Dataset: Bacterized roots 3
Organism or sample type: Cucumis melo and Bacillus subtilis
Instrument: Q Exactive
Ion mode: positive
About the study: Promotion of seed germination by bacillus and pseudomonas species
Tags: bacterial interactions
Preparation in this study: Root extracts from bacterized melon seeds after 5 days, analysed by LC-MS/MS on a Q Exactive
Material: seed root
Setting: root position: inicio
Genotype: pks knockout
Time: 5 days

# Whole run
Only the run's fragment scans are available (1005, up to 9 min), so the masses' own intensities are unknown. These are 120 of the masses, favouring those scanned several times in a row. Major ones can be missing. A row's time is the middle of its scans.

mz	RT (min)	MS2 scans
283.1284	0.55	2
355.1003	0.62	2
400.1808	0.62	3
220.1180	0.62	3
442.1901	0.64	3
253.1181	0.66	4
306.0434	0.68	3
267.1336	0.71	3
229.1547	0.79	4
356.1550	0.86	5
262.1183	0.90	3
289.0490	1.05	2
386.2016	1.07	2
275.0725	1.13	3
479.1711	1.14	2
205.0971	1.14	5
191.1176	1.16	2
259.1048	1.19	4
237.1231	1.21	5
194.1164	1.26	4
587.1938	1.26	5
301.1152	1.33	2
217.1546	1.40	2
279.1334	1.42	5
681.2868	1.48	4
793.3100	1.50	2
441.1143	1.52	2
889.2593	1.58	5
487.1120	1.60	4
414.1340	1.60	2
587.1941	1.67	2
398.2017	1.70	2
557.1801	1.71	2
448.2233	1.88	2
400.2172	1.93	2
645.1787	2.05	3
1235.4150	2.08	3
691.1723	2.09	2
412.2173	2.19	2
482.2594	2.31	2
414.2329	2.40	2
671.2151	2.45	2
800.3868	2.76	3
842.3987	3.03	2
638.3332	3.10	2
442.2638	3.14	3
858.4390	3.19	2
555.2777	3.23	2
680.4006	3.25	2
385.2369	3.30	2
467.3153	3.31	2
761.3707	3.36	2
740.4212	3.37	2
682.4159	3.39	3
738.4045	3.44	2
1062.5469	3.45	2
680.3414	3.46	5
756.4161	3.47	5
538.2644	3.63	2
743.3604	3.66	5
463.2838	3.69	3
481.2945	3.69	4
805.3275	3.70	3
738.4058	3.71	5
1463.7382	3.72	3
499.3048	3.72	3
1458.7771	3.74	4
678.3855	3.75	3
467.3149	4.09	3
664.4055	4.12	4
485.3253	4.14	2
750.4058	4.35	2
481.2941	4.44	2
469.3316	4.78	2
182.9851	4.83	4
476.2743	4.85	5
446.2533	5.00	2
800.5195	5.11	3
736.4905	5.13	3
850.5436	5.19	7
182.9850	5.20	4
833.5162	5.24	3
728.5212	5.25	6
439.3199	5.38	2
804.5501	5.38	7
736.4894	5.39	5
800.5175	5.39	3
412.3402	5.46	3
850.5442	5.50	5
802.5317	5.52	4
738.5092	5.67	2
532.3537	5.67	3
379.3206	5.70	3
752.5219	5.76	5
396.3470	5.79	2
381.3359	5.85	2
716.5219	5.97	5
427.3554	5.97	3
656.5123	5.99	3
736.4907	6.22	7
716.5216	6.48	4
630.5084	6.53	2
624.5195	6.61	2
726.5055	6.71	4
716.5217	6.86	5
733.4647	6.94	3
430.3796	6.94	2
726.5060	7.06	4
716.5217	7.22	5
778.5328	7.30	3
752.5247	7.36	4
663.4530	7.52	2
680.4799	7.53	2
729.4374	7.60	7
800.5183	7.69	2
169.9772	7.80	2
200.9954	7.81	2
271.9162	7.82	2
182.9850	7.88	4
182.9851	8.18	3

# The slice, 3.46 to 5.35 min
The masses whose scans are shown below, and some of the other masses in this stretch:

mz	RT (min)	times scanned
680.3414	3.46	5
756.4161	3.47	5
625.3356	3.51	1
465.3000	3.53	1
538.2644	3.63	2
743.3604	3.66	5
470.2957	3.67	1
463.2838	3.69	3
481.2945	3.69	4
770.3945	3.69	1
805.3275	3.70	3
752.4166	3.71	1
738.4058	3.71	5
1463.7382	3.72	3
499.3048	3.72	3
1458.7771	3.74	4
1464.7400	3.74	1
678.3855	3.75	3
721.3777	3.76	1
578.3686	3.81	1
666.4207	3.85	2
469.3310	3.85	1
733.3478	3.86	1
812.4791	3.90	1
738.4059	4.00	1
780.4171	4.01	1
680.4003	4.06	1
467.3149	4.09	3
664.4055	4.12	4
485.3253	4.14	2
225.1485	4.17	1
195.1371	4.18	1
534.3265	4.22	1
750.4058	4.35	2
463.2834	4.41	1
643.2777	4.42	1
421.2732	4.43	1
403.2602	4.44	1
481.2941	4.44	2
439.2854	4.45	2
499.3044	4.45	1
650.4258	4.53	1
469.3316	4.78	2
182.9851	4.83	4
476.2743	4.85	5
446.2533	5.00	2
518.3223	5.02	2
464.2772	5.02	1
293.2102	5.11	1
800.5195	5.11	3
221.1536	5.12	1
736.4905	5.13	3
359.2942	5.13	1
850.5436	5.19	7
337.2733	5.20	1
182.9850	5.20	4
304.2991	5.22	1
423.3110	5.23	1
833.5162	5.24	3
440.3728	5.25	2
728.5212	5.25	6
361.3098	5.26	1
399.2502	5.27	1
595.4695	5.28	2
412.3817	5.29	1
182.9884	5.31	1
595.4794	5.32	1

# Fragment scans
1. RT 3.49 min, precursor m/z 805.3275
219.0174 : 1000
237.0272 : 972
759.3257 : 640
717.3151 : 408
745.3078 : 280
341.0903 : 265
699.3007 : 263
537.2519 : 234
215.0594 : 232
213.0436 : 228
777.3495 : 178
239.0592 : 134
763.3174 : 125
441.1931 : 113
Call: Losses from the precursor: C2H2O to 763.3174, C2H4O2 to 745.3078.

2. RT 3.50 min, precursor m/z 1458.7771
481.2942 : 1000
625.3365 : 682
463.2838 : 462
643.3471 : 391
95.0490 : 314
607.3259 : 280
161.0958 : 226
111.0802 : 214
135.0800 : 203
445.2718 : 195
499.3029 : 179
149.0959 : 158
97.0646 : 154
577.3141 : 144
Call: Tentatively Cucurbitacin B 2-O-beta-D-glucoside, CC(=O)OC(C)(C)C=CC(=O)C(C)(O)C1C(O)CC2(C)C3CC=C4C(CC(OC5OC(CO)C(O)C(O)C5O)C(=O)C4(C)C)C3(C)C(=O)CC12C or a related isomer (C38H56O13, [2M+NH4]+). Confidence 0.56. Class: Steroids and steroid derivatives. This ion alone may not settle the call.
Assigned peaks: 95.0490 C6H7O+; 97.0646 C6H9O+; 111.0802 C7H11O+; 135.0800 C9H11O+; 149.0959 C10H13O+; 161.0958 C11H13O+; 445.2718 C30H37O3+; 463.2838 C30H39O4+; 481.2942 C30H41O5+; 499.3029 C30H43O6+

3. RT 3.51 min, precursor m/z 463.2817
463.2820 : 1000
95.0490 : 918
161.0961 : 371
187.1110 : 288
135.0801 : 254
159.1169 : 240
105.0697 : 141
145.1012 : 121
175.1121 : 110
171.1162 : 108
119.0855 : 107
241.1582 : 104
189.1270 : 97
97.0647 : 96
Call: Best ion formula, uncertain: C30H39O4+. Confidence 0.76.
Ranked candidates for C30H42O6 [M+H-2H2O]+: C=C(C)C=CC(=O)C(C)(O)C1C(O)CC2(C)C3CC=C4C(CC(O)C(=O)C4(C)C)C3(C)C(=O)CC12C (0.29); not listed (0.71)
Assigned peaks: 95.0490 C6H7O+; 97.0647 C6H9O+; 105.0697 C8H9+; 119.0855 C9H11+; 135.0801 C9H11O+; 145.1012 C11H13+; 159.1169 C12H15+; 161.0961 C11H13O+; 171.1162 C13H15+; 175.1121 C12H15O+; 187.1110 C13H15O+; 189.1270 C13H17O+; 241.1582 C17H21O+; 463.2820 C30H39O4+ (precursor)

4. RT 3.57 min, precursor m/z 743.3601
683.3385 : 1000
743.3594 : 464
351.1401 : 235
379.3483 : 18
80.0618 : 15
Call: Likely Cucurbitacin B 2-O-beta-D-glucoside, CC(=O)OC(C)(C)C=CC(=O)C(C)(O)C1C(O)CC2(C)C3CC=C4C(CC(OC5OC(CO)C(O)C(O)C5O)C(=O)C4(C)C)C3(C)C(=O)CC12C or a close isomer (C38H56O13, [M+Na]+). Confidence 0.73.
Ranked candidates for C38H56O13 [M+Na]+: Cucurbitacin B 2-O-beta-D-glucoside, CC(=O)OC(C)(C)C=CC(=O)C(C)(O)C1C(O)CC2(C)C3CC=C4C(CC(OC5OC(CO)C(O)C(O)C5O)C(=O)C4(C)C)C3(C)C(=O)CC12C (0.18); not listed (0.82)
Assigned peaks: 351.1401 C16H24NaO7+; 683.3385 C36H52NaO11+ loss of C2H4O2; 743.3594 C38H56NaO13+ (precursor)

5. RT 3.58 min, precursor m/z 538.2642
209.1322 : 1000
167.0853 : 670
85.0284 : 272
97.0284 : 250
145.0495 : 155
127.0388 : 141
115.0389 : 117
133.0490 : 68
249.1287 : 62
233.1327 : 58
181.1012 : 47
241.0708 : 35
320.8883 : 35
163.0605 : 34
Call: C27H40NO10+; most likely C27H36O10 as [M+NH4]+. No structure assigned. Confidence 0.91.
Assigned peaks: 85.0284 C4H5O2+; 97.0284 C5H5O2+; 115.0389 C5H7O3+; 127.0388 C6H7O3+; 133.0490 C5H9O4+; 145.0495 C6H9O4+; 167.0853 C13H11+; 181.1012 C14H13+; 209.1322 C16H17+; 233.1327 C18H17+

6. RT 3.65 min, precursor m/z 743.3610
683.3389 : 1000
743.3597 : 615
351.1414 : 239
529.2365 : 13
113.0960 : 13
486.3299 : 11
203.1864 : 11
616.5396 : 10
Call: Likely Cucurbitacin B 2-O-beta-D-glucoside, CC(=O)OC(C)(C)C=CC(=O)C(C)(O)C1C(O)CC2(C)C3CC=C4C(CC(OC5OC(CO)C(O)C(O)C5O)C(=O)C4(C)C)C3(C)C(=O)CC12C or a close isomer (C38H56O13, [M+Na]+). Confidence 0.87. Class: Steroids and steroid derivatives.
Ranked candidates for C38H56O13 [M+Na]+: Cucurbitacin B 2-O-beta-D-glucoside, CC(=O)OC(C)(C)C=CC(=O)C(C)(O)C1C(O)CC2(C)C3CC=C4C(CC(OC5OC(CO)C(O)C(O)C5O)C(=O)C4(C)C)C3(C)C(=O)CC12C (0.49); CC(=O)OC(C)(C)C=CC(=O)C(C)(O)C1C(OC2OC(CO)C(O)C(O)C2O)CC2(C)C3CC=C4C(CC(O)C(=O)C4(C)C)C3(C)C(=O)CC12C (0.05); CC(=O)OC(C)(C)C=CC(=O)C(C)(O)C1C(O)CC2(C)C3CC=C4C(CC5OC6OC(CO)C(O)C(O)C6OC5(O)C4(C)C)C3(C)C(=O)CC12C (0.05); not listed (0.41)
Assigned peaks: 351.1414 C16H24NaO7+; 683.3389 C36H52NaO11+ loss of C2H4O2; 743.3597 C38H56NaO13+ (precursor)

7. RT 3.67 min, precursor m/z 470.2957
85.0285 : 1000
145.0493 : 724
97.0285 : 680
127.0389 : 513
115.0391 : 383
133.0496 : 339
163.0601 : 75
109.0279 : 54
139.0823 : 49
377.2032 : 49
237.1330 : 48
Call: C21H44NO10+; most likely C21H40O10 as [M+NH4]+. No structure assigned. Confidence 0.86.
Assigned peaks: 85.0285 C4H5O2+; 97.0285 C5H5O2+; 109.0279 C6H5O2+; 115.0391 C5H7O3+; 127.0389 C6H7O3+; 133.0496 C5H9O4+; 145.0493 C6H9O4+; 163.0601 C6H11O5+; 237.1330 C10H21O6+

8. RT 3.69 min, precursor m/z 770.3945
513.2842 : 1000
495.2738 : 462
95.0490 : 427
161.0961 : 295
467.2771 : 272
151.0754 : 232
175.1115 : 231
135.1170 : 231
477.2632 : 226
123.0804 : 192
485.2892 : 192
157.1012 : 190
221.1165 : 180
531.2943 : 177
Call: C38H60NO15+; most likely C38H56O15 as [M+NH4]+. No structure assigned. Confidence 0.88.
Assigned peaks: 95.0490 C6H7O+; 123.0804 C8H11O+; 135.1170 C10H15+; 151.0754 C9H11O2+; 157.1012 C12H13+; 161.0961 C11H13O+; 175.1115 C12H15O+; 221.1165 C13H17O3+; 467.2771 C29H39O5+; 485.2892 C29H41O6+; 513.2842 C30H41O7+; 531.2943 C30H43O8+

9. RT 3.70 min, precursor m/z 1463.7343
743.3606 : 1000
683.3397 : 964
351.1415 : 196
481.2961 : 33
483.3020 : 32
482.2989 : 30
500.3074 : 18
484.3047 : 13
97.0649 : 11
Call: This mass peaks at the same time as that of scan 2, and together they fit one molecule, C38H56O13, as [2M+NH4]+ there and [2M+Na]+ here. So this ion is probably C76H112NaO26+.

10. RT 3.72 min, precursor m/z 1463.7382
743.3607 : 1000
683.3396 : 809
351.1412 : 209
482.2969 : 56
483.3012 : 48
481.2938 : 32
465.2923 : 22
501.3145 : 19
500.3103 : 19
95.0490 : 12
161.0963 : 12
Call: This mass peaks at the same time as that of scan 2, and together they fit one molecule, C38H56O13, as [2M+NH4]+ there and [2M+Na]+ here. That would make the ion C76H112NaO26+.

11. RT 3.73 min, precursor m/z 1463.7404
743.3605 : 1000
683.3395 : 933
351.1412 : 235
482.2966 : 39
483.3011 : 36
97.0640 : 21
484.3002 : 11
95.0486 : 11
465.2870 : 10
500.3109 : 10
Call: This mass peaks at the same time as that of scan 2, and together they fit one molecule, C38H56O13, as [2M+NH4]+ there and [2M+Na]+ here. The ion is then C76H112NaO26+.

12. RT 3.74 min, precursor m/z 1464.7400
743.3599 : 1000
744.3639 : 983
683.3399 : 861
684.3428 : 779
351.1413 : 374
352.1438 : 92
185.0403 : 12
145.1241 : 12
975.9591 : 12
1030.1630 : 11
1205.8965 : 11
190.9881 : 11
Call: Best ion formula, uncertain: C76H112NaO26+. The selected precursor is its M+1 isotope peak.

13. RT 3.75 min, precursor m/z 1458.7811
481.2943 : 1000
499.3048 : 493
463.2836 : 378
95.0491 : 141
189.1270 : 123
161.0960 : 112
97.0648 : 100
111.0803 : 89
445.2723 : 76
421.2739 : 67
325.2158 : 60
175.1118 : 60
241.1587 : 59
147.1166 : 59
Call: Tentatively Cucurbitacin B 2-O-beta-D-glucoside, CC(=O)OC(C)(C)C=CC(=O)C(C)(O)C1C(O)CC2(C)C3CC=C4C(CC(OC5OC(CO)C(O)C(O)C5O)C(=O)C4(C)C)C3(C)C(=O)CC12C or a related isomer (C38H56O13, [2M+NH4]+). Confidence 0.69. Class: Steroids and steroid derivatives. This ion alone may not settle the call.
Assigned peaks: 95.0491 C6H7O+; 97.0648 C6H9O+; 111.0803 C7H11O+; 147.1166 C11H15+; 161.0960 C11H13O+; 175.1118 C12H15O+; 189.1270 C13H17O+; 241.1587 C17H21O+; 325.2158 C22H29O2+; 421.2739 C28H37O3+; 445.2723 C30H37O3+; 463.2836 C30H39O4+; 481.2943 C30H41O5+; 499.3048 C30H43O6+

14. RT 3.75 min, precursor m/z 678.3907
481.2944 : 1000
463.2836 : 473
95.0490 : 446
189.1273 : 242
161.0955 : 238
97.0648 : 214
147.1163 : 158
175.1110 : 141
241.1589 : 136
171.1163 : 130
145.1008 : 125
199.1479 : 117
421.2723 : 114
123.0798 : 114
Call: By mass alone: 171.1163 C13H15+, 147.1163 C11H15+, 145.1008 C11H13+, 97.0648 C6H9O+, 95.0490 C6H7O+.

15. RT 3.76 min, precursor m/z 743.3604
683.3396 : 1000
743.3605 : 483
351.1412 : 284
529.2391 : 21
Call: Likely Cucurbitacin B 2-O-beta-D-glucoside, CC(=O)OC(C)(C)C=CC(=O)C(C)(O)C1C(O)CC2(C)C3CC=C4C(CC(OC5OC(CO)C(O)C(O)C5O)C(=O)C4(C)C)C3(C)C(=O)CC12C or a close isomer (C38H56O13, [M+Na]+). Confidence 0.87. Class: Steroids and steroid derivatives.
Ranked candidates for C38H56O13 [M+Na]+: Cucurbitacin B 2-O-beta-D-glucoside, CC(=O)OC(C)(C)C=CC(=O)C(C)(O)C1C(O)CC2(C)C3CC=C4C(CC(OC5OC(CO)C(O)C(O)C5O)C(=O)C4(C)C)C3(C)C(=O)CC12C (0.49); CC(=O)OC(C)(C)C=CC(=O)C(C)(O)C1C(OC2OC(CO)C(O)C(O)C2O)CC2(C)C3CC=C4C(CC(O)C(=O)C4(C)C)C3(C)C(=O)CC12C (0.05); CC(=O)OC(C)(C)C=CC(=O)C(C)(O)C1C(O)CC2(C)C3CC=C4C(CC5OC6OC(CO)C(O)C(O)C6OC5(O)C4(C)C)C3(C)C(=O)CC12C (0.05); not listed (0.41)
Assigned peaks: 351.1412 C16H24NaO7+; 683.3396 C36H52NaO11+ loss of C2H4O2; 743.3605 C38H56NaO13+ (precursor)

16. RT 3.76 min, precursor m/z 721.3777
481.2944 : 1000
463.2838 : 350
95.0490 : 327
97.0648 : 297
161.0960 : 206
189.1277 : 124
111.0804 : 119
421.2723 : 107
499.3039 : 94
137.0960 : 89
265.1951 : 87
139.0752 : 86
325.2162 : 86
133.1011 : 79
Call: This mass peaks at the same time as that of scan 2, and the two masses fit one molecule, C38H56O13, as [2M+NH4]+ there and [M+H]+ here. C38H56O13, seen as [M+H]+. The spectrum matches Cucurbitacin B 2-O-beta-D-glucoside, CC(=O)OC(C)(C)C=CC(=O)C(C)(O)C1C(O)CC2(C)C3CC=C4C(CC(OC5OC(CO)C(O)C(O)C5O)C(=O)C4(C)C)C3(C)C(=O)CC12C (MSI level 2). Stereochemistry is not determined.
Assigned peaks: 95.0490 C6H7O+; 97.0648 C6H9O+; 111.0804 C7H11O+; 133.1011 C10H13+; 137.0960 C9H13O+; 139.0752 C8H11O2+; 161.0960 C11H13O+; 189.1277 C13H17O+; 265.1951 C20H25+; 325.2162 C22H29O2+; 421.2723 C28H37O3+; 463.2838 C30H39O4+; 481.2944 C30H41O5+; 499.3039 C30H43O6+

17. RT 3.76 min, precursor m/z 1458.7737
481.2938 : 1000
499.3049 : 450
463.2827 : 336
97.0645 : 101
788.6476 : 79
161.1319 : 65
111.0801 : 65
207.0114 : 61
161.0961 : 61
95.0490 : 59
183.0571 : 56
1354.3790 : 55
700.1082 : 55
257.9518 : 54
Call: Comes out with scan 16, and together they fit one molecule, C38H56O13, as [M+H]+ there and [2M+NH4]+ here. Likely Cucurbitacin B 2-O-beta-D-glucoside, CC(=O)OC(C)(C)C=CC(=O)C(C)(O)C1C(O)CC2(C)C3CC=C4C(CC(OC5OC(CO)C(O)C(O)C5O)C(=O)C4(C)C)C3(C)C(=O)CC12C or a close isomer (C38H56O13, [2M+NH4]+). This ion alone may not settle the call. Confidence 0.72.
Assigned peaks: 95.0490 C6H7O+; 97.0645 C6H9O+; 111.0801 C7H11O+; 161.0961 C11H13O+; 161.1319 C12H17+; 463.2827 C30H39O4+; 481.2938 C30H41O5+; 499.3049 C30H43O6+

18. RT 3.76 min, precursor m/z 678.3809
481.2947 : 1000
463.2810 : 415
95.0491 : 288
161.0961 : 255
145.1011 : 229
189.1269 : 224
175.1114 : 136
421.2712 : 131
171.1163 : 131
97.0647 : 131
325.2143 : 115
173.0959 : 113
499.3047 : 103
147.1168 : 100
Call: C36H56NO11+; most likely C36H52O11 as [M+NH4]+. No structure assigned. A better scan would help confirm this. Confidence 0.92.
Assigned peaks: 95.0491 C6H7O+; 97.0647 C6H9O+; 145.1011 C11H13+; 147.1168 C11H15+; 161.0961 C11H13O+; 171.1163 C13H15+; 173.0959 C12H13O+; 175.1114 C12H15O+; 189.1269 C13H17O+; 325.2143 C22H29O2+; 421.2712 C28H37O3+; 481.2947 C30H41O5+ loss of C6H15NO6; 499.3047 C30H43O6+ loss of C6H13NO5

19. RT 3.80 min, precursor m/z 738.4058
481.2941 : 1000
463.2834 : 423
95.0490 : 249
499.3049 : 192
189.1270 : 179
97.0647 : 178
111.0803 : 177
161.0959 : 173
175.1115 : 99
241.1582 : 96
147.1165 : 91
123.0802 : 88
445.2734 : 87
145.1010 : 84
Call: This mass peaks at the same time as that of scan 4, and together they fit one molecule, C38H56O13, as [M+Na]+ there and [M+NH4]+ here. C38H56O13, seen as [M+NH4]+. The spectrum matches Cucurbitacin B 2-O-beta-D-glucoside, CC(=O)OC(C)(C)C=CC(=O)C(C)(O)C1C(O)CC2(C)C3CC=C4C(CC(OC5OC(CO)C(O)C(O)C5O)C(=O)C4(C)C)C3(C)C(=O)CC12C (MSI level 2). Stereochemistry is not determined.
Assigned peaks: 95.0490 C6H7O+; 97.0647 C6H9O+; 111.0803 C7H11O+; 123.0802 C8H11O+; 145.1010 C11H13+; 147.1165 C11H15+; 161.0959 C11H13O+; 175.1115 C12H15O+; 189.1270 C13H17O+; 241.1582 C17H21O+; 481.2941 C30H41O5+

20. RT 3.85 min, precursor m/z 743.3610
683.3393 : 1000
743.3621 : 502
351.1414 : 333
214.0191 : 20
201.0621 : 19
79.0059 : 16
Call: Likely Cucurbitacin B 2-O-beta-D-glucoside, CC(=O)OC(C)(C)C=CC(=O)C(C)(O)C1C(O)CC2(C)C3CC=C4C(CC(OC5OC(CO)C(O)C(O)C5O)C(=O)C4(C)C)C3(C)C(=O)CC12C or a close isomer (C38H56O13, [M+Na]+). Confidence 0.83.
Ranked candidates for C38H56O13 [M+Na]+: Cucurbitacin B 2-O-beta-D-glucoside, CC(=O)OC(C)(C)C=CC(=O)C(C)(O)C1C(O)CC2(C)C3CC=C4C(CC(OC5OC(CO)C(O)C(O)C5O)C(=O)C4(C)C)C3(C)C(=O)CC12C (0.17); CC(=O)OC(C)(C)C=CC(=O)C(C)(O)C1C(OC2OC(CO)C(O)C(O)C2O)CC2(C)C3CC=C4C(CC(O)C(=O)C4(C)C)C3(C)C(=O)CC12C (0.03); not listed (0.80)
Assigned peaks: 351.1414 C16H24NaO7+; 683.3393 C36H52NaO11+ loss of C2H4O2; 743.3621 C38H56NaO13+ (precursor)

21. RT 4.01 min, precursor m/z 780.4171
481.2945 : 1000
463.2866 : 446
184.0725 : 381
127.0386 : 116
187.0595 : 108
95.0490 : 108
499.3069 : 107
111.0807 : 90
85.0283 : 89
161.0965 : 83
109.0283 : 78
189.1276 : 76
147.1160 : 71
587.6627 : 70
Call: By mass alone: 147.1160 C11H15+, 111.0807 C7H11O+, 109.0283 C6H5O2+, 95.0490 C6H7O+, 85.0283 C4H5O2+.

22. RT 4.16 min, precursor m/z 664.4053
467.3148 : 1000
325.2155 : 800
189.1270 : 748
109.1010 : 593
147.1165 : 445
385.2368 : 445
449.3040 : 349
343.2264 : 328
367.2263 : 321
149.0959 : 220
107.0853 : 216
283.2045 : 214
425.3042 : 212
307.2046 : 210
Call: C36H58NO10+; most likely C36H54O10 as [M+NH4]+. No structure assigned. Confidence 0.89. Class: Steroids and steroid derivatives.
Ranked candidates for C36H54O10 [M+NH4]+: CC(C)=CC1CC(C)(O)C2C(CC3(C)C4CC=C5C(CC(OC6OC(CO)C(O)C(O)C6O)C(=O)C5(C)C)C4(C)C(=O)CC23C)O1 (in silico) (0.12); not listed (0.88)
Assigned peaks: 107.0853 C8H11+; 109.1010 C8H13+; 147.1165 C11H15+; 149.0959 C10H13O+; 189.1270 C13H17O+; 283.2045 C20H27O+; 307.2046 C22H27O+; 325.2155 C22H29O2+; 343.2264 C22H31O3+; 367.2263 C24H31O3+; 385.2368 C24H33O4+; 425.3042 C28H41O3+; 467.3148 C30H43O4+ loss of C6H15NO6

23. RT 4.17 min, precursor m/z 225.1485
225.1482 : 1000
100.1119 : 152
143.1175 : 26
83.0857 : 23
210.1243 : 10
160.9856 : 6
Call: Best ion formula, uncertain: C13H21O3+. The call may need more than this one scan.

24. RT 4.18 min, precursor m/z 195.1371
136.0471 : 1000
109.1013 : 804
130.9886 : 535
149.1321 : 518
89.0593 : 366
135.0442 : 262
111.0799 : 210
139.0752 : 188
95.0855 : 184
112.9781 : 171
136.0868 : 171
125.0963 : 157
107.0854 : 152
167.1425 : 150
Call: The ion is C12H19O2+. Confidence 1.00.
Assigned peaks: 95.0855 C7H11+ loss of C5H8O2; 107.0854 C8H11+ loss of C4H8O2; 109.1013 C8H13+ loss of C4H6O2; 111.0799 C7H11O+ loss of C5H8O; 125.0963 C8H13O+ loss of C4H6O; 139.0752 C8H11O2+ loss of C4H8; 149.1321 C11H17+ loss of CH2O2; 167.1425 C11H19O+ loss of CO

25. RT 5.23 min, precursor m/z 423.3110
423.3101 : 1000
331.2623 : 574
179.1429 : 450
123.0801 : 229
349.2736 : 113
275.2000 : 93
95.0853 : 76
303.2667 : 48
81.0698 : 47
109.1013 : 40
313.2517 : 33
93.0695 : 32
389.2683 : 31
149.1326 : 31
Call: C25H43O5+; most likely C25H42O5 as [M+H]+. No structure assigned. Confidence 0.82.
Ranked candidates for C25H42O5 [M+H]+: CCCCCc1oc(C=CCCCCCCCCC(=O)OCC(O)CO)c(C)c1C (in silico) (0.16); not listed (0.84)
Assigned peaks: 81.0698 C6H9+; 93.0695 C7H9+; 95.0853 C7H11+; 109.1013 C8H13+; 123.0801 C8H11O+; 149.1326 C11H17+; 179.1429 C12H19O+; 275.2000 C18H27O2+ loss of C7H16O3; 303.2667 C21H35O+ loss of C4H8O4; 313.2517 C22H33O+; 331.2623 C22H35O2+ loss of C3H8O3; 349.2736 C22H37O3+ loss of C3H6O2; 389.2683 C24H37O4+; 423.3101 C25H43O5+ (precursor)

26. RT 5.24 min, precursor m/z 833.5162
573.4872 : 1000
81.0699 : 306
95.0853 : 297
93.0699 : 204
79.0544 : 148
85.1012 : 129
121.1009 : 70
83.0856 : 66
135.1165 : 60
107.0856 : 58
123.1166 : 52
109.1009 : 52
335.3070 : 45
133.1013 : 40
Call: A weak lead: PI 34:3, C43H77O13P, [M+H]+. Confidence 0.52.
Assigned peaks: 79.0544 C6H7+; 81.0699 C6H9+; 83.0856 C6H11+; 85.1012 C6H13+; 93.0699 C7H9+; 95.0853 C7H11+; 107.0856 C8H11+; 109.1009 C8H13+; 121.1009 C9H13+; 123.1166 C9H15+; 135.1165 C10H15+; 573.4872 C37H65O4+

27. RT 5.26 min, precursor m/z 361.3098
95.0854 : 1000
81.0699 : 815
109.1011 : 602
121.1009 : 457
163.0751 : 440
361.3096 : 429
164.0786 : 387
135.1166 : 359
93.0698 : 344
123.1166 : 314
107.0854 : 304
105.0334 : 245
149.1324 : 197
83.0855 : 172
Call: A weak lead: FA 24:3;O, C24H42O3, [M+H-H2O]+. Confidence 0.58.
Assigned peaks: 81.0699 C6H9+; 83.0855 C6H11+; 93.0698 C7H9+; 95.0854 C7H11+; 105.0334 C7H5O+; 107.0854 C8H11+; 109.1011 C8H13+; 121.1009 C9H13+; 123.1166 C9H15+; 135.1166 C10H15+; 149.1324 C11H17+; 163.0751 C10H11O2+ loss of C14H30; 361.3096 C24H41O2+ (precursor)

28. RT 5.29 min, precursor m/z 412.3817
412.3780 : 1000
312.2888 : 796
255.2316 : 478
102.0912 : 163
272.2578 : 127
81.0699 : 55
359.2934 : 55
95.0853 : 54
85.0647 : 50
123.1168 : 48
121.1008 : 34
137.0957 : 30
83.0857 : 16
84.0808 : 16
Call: By mass alone: 123.1168 C9H15+, 102.0912 C5H12NO+, 95.0853 C7H11+, 85.0647 C5H9O+, 81.0699 C6H9+.

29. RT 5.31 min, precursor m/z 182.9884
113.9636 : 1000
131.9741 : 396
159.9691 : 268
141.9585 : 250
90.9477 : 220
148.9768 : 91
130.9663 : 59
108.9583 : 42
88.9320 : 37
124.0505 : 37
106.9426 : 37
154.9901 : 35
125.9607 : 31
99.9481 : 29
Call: Likely inorganic or metal-containing ion. Confidence 0.80.

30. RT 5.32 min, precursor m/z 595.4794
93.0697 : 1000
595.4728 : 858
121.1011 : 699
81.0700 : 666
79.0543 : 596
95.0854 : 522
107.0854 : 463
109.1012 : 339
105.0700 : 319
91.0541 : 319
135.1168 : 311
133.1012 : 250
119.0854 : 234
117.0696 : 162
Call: Candidate ion formulas, none certain: C33H63N4O5+ 0.11. By mass alone: 135.1168 C10H15+, 133.1012 C10H13+, 121.1011 C9H13+, 119.0854 C9H11+, 117.0696 C9H9+, 109.1012 C8H13+, 107.0854 C8H11+, 105.0700 C8H9+, 95.0854 C7H11+, 93.0697 C7H9+, 91.0541 C7H7+, 81.0700 C6H9+, 79.0543 C6H7+. Commonly read as 91.0541 (benzyl or tropylium), though other structures fit.

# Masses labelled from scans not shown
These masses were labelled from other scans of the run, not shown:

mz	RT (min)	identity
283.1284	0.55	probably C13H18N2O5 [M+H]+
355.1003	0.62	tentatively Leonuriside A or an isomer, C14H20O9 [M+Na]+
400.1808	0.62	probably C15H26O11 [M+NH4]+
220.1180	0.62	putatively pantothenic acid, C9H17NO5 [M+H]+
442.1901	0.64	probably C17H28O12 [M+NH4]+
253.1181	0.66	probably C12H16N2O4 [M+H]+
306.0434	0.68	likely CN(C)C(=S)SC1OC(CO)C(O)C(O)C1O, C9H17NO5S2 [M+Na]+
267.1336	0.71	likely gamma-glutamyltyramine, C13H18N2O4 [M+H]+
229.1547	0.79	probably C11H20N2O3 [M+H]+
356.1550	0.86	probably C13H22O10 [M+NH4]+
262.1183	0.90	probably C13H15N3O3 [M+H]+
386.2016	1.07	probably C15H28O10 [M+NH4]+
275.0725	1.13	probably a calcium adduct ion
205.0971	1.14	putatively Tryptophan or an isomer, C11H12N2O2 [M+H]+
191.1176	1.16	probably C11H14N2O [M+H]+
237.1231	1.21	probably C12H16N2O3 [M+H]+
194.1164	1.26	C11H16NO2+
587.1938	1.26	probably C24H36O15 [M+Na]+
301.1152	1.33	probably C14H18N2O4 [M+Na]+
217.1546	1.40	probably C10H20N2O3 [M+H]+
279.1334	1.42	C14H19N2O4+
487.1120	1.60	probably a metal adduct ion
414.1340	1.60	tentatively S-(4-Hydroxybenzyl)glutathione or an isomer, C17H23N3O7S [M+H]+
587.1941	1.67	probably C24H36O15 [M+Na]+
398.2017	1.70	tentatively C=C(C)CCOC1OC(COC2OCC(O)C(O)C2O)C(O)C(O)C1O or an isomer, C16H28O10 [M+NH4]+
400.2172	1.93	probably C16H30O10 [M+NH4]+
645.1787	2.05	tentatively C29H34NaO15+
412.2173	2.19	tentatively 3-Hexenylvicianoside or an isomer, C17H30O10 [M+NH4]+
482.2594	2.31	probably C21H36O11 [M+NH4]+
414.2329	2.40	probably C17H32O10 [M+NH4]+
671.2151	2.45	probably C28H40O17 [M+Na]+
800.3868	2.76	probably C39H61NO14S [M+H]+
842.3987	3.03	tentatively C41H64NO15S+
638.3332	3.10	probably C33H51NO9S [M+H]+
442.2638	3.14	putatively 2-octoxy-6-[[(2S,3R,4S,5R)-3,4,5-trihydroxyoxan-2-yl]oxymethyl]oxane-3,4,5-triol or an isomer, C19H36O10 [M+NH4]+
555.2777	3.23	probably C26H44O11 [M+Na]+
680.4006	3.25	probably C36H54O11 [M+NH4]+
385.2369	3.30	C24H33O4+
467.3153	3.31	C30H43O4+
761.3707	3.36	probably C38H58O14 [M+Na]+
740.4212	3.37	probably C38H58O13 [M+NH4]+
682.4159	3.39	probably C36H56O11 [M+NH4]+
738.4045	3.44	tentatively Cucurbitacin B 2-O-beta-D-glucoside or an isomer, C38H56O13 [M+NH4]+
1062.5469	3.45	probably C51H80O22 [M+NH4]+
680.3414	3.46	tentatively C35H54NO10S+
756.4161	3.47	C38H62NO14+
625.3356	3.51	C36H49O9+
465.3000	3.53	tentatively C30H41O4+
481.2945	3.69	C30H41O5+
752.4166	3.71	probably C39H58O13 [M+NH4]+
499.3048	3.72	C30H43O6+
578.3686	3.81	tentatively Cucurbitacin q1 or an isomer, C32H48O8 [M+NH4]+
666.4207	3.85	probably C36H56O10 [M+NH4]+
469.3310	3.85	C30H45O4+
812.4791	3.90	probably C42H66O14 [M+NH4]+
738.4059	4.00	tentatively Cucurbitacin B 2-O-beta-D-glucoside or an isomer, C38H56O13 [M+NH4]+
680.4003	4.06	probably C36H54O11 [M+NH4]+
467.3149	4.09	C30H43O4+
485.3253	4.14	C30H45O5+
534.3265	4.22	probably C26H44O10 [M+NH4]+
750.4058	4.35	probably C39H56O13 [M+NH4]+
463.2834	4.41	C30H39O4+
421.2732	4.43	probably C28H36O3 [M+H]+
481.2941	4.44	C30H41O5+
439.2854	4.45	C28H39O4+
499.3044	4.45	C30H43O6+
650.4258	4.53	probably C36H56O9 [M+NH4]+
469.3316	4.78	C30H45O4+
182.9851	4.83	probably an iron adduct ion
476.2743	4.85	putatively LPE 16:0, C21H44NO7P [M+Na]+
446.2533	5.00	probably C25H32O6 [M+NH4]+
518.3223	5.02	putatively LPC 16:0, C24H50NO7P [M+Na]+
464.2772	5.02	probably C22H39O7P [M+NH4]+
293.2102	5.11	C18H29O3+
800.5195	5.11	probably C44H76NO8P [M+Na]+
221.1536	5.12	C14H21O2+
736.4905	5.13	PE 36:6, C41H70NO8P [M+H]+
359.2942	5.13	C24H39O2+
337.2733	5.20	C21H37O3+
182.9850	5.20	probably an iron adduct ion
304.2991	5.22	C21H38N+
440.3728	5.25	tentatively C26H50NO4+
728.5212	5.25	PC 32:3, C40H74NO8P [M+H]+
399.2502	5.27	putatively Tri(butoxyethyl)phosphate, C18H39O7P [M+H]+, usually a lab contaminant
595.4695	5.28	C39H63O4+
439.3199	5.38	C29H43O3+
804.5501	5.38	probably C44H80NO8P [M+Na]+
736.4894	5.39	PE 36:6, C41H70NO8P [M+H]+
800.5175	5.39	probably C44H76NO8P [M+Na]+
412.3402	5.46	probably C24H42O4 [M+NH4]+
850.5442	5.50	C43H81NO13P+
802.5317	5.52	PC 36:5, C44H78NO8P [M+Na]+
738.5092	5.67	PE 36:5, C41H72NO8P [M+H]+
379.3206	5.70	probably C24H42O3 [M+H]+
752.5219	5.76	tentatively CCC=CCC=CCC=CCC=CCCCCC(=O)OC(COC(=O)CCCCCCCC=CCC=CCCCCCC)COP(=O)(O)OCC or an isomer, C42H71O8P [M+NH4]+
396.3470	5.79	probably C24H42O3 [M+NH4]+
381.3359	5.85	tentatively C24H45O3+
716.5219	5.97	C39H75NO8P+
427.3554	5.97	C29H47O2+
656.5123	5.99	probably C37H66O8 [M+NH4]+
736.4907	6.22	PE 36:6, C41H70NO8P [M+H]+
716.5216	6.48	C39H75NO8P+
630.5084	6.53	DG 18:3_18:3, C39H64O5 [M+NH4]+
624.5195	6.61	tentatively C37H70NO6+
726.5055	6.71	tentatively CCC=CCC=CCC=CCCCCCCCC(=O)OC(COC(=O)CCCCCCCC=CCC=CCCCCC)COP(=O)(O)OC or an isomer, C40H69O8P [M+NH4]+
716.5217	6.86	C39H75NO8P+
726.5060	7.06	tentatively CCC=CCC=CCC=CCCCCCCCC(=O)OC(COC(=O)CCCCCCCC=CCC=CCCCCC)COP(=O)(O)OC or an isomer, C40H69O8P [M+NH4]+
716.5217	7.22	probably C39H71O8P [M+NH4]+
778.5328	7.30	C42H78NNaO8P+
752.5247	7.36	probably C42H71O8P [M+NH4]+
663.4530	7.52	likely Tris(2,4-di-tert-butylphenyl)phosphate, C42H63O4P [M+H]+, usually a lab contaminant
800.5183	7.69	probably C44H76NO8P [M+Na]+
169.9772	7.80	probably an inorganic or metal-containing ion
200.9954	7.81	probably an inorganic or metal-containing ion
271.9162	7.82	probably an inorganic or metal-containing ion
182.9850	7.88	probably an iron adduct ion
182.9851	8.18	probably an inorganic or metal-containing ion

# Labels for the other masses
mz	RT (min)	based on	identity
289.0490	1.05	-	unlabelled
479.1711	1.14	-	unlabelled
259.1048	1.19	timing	probably [M+Na]+ of the molecule that gives 237.1231 (C12H16N2O3)
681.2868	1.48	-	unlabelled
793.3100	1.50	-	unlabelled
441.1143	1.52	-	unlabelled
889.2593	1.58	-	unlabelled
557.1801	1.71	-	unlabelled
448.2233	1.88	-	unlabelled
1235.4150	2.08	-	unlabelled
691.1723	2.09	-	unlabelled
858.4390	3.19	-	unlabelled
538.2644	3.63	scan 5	probably C27H36O10 [M+NH4]+
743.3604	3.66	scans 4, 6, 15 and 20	likely Cucurbitacin B 2-O-beta-D-glucoside or an isomer, C38H56O13 [M+Na]+
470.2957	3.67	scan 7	probably C21H40O10 [M+NH4]+
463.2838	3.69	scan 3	tentatively C30H39O4+
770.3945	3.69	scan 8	probably C38H56O15 [M+NH4]+
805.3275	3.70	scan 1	unlabelled
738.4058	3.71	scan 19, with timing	probably [M+NH4]+ of the molecule that gives 721.3777 (putatively Cucurbitacin B 2-O-beta-D-glucoside or an isomer)
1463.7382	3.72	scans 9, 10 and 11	tentatively C76H112NaO26+ (the spectrum may be mixed)
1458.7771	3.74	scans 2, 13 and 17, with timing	probably [2M+NH4]+ of the molecule that gives 721.3777 (putatively Cucurbitacin B 2-O-beta-D-glucoside or an isomer)
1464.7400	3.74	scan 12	perhaps an isotope peak of C76H112NaO26+
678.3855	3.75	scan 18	probably C36H52O11 [M+NH4]+
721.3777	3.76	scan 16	putatively Cucurbitacin B 2-O-beta-D-glucoside or an isomer, C38H56O13 [M+H]+
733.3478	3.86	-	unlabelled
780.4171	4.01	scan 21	unlabelled
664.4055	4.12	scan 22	probably C36H54O10 [M+NH4]+
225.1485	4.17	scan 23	tentatively C13H21O3+
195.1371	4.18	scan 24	C12H19O2+
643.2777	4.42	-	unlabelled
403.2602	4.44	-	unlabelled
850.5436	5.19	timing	probably [M+NH4]+ of the molecule that gives 833.5162 (tentatively PI 34:3)
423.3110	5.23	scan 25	probably C25H42O5 [M+H]+
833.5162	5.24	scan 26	tentatively PI 34:3, C43H77O13P [M+H]+
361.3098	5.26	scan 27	tentatively FA 24:3;O, C24H42O3 [M+H-H2O]+
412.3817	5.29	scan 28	unlabelled
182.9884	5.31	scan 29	probably an inorganic or metal-containing ion
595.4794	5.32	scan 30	unlabelled
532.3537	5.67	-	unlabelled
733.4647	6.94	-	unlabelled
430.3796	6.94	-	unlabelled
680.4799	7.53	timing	probably [M+NH4]+ of the molecule that gives 663.4530 (likely Tris(2,4-di-tert-butylphenyl)phosphate), usually a lab contaminant
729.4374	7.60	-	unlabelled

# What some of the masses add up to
- At 1.21 min, 2 masses probably come from one molecule, C12H16N2O3: 237.1231 [M+H]+ and 259.1048 [M+Na]+.
- At 3.76 min, 3 masses probably come from one molecule, putatively Cucurbitacin B 2-O-beta-D-glucoside or an isomer (C38H56O13): 721.3777 [M+H]+, 738.4058 [M+NH4]+ and 1458.7771 [2M+NH4]+.
- At 5.24 min, 2 masses probably come from one molecule, tentatively PI 34:3 (C43H77O13P): 833.5162 [M+H]+ and 850.5436 [M+NH4]+.
- At 7.52 min, 2 masses probably come from one molecule, likely Tris(2,4-di-tert-butylphenyl)phosphate (C42H63O4P), usually a lab contaminant: 663.4530 [M+H]+ and 680.4799 [M+NH4]+.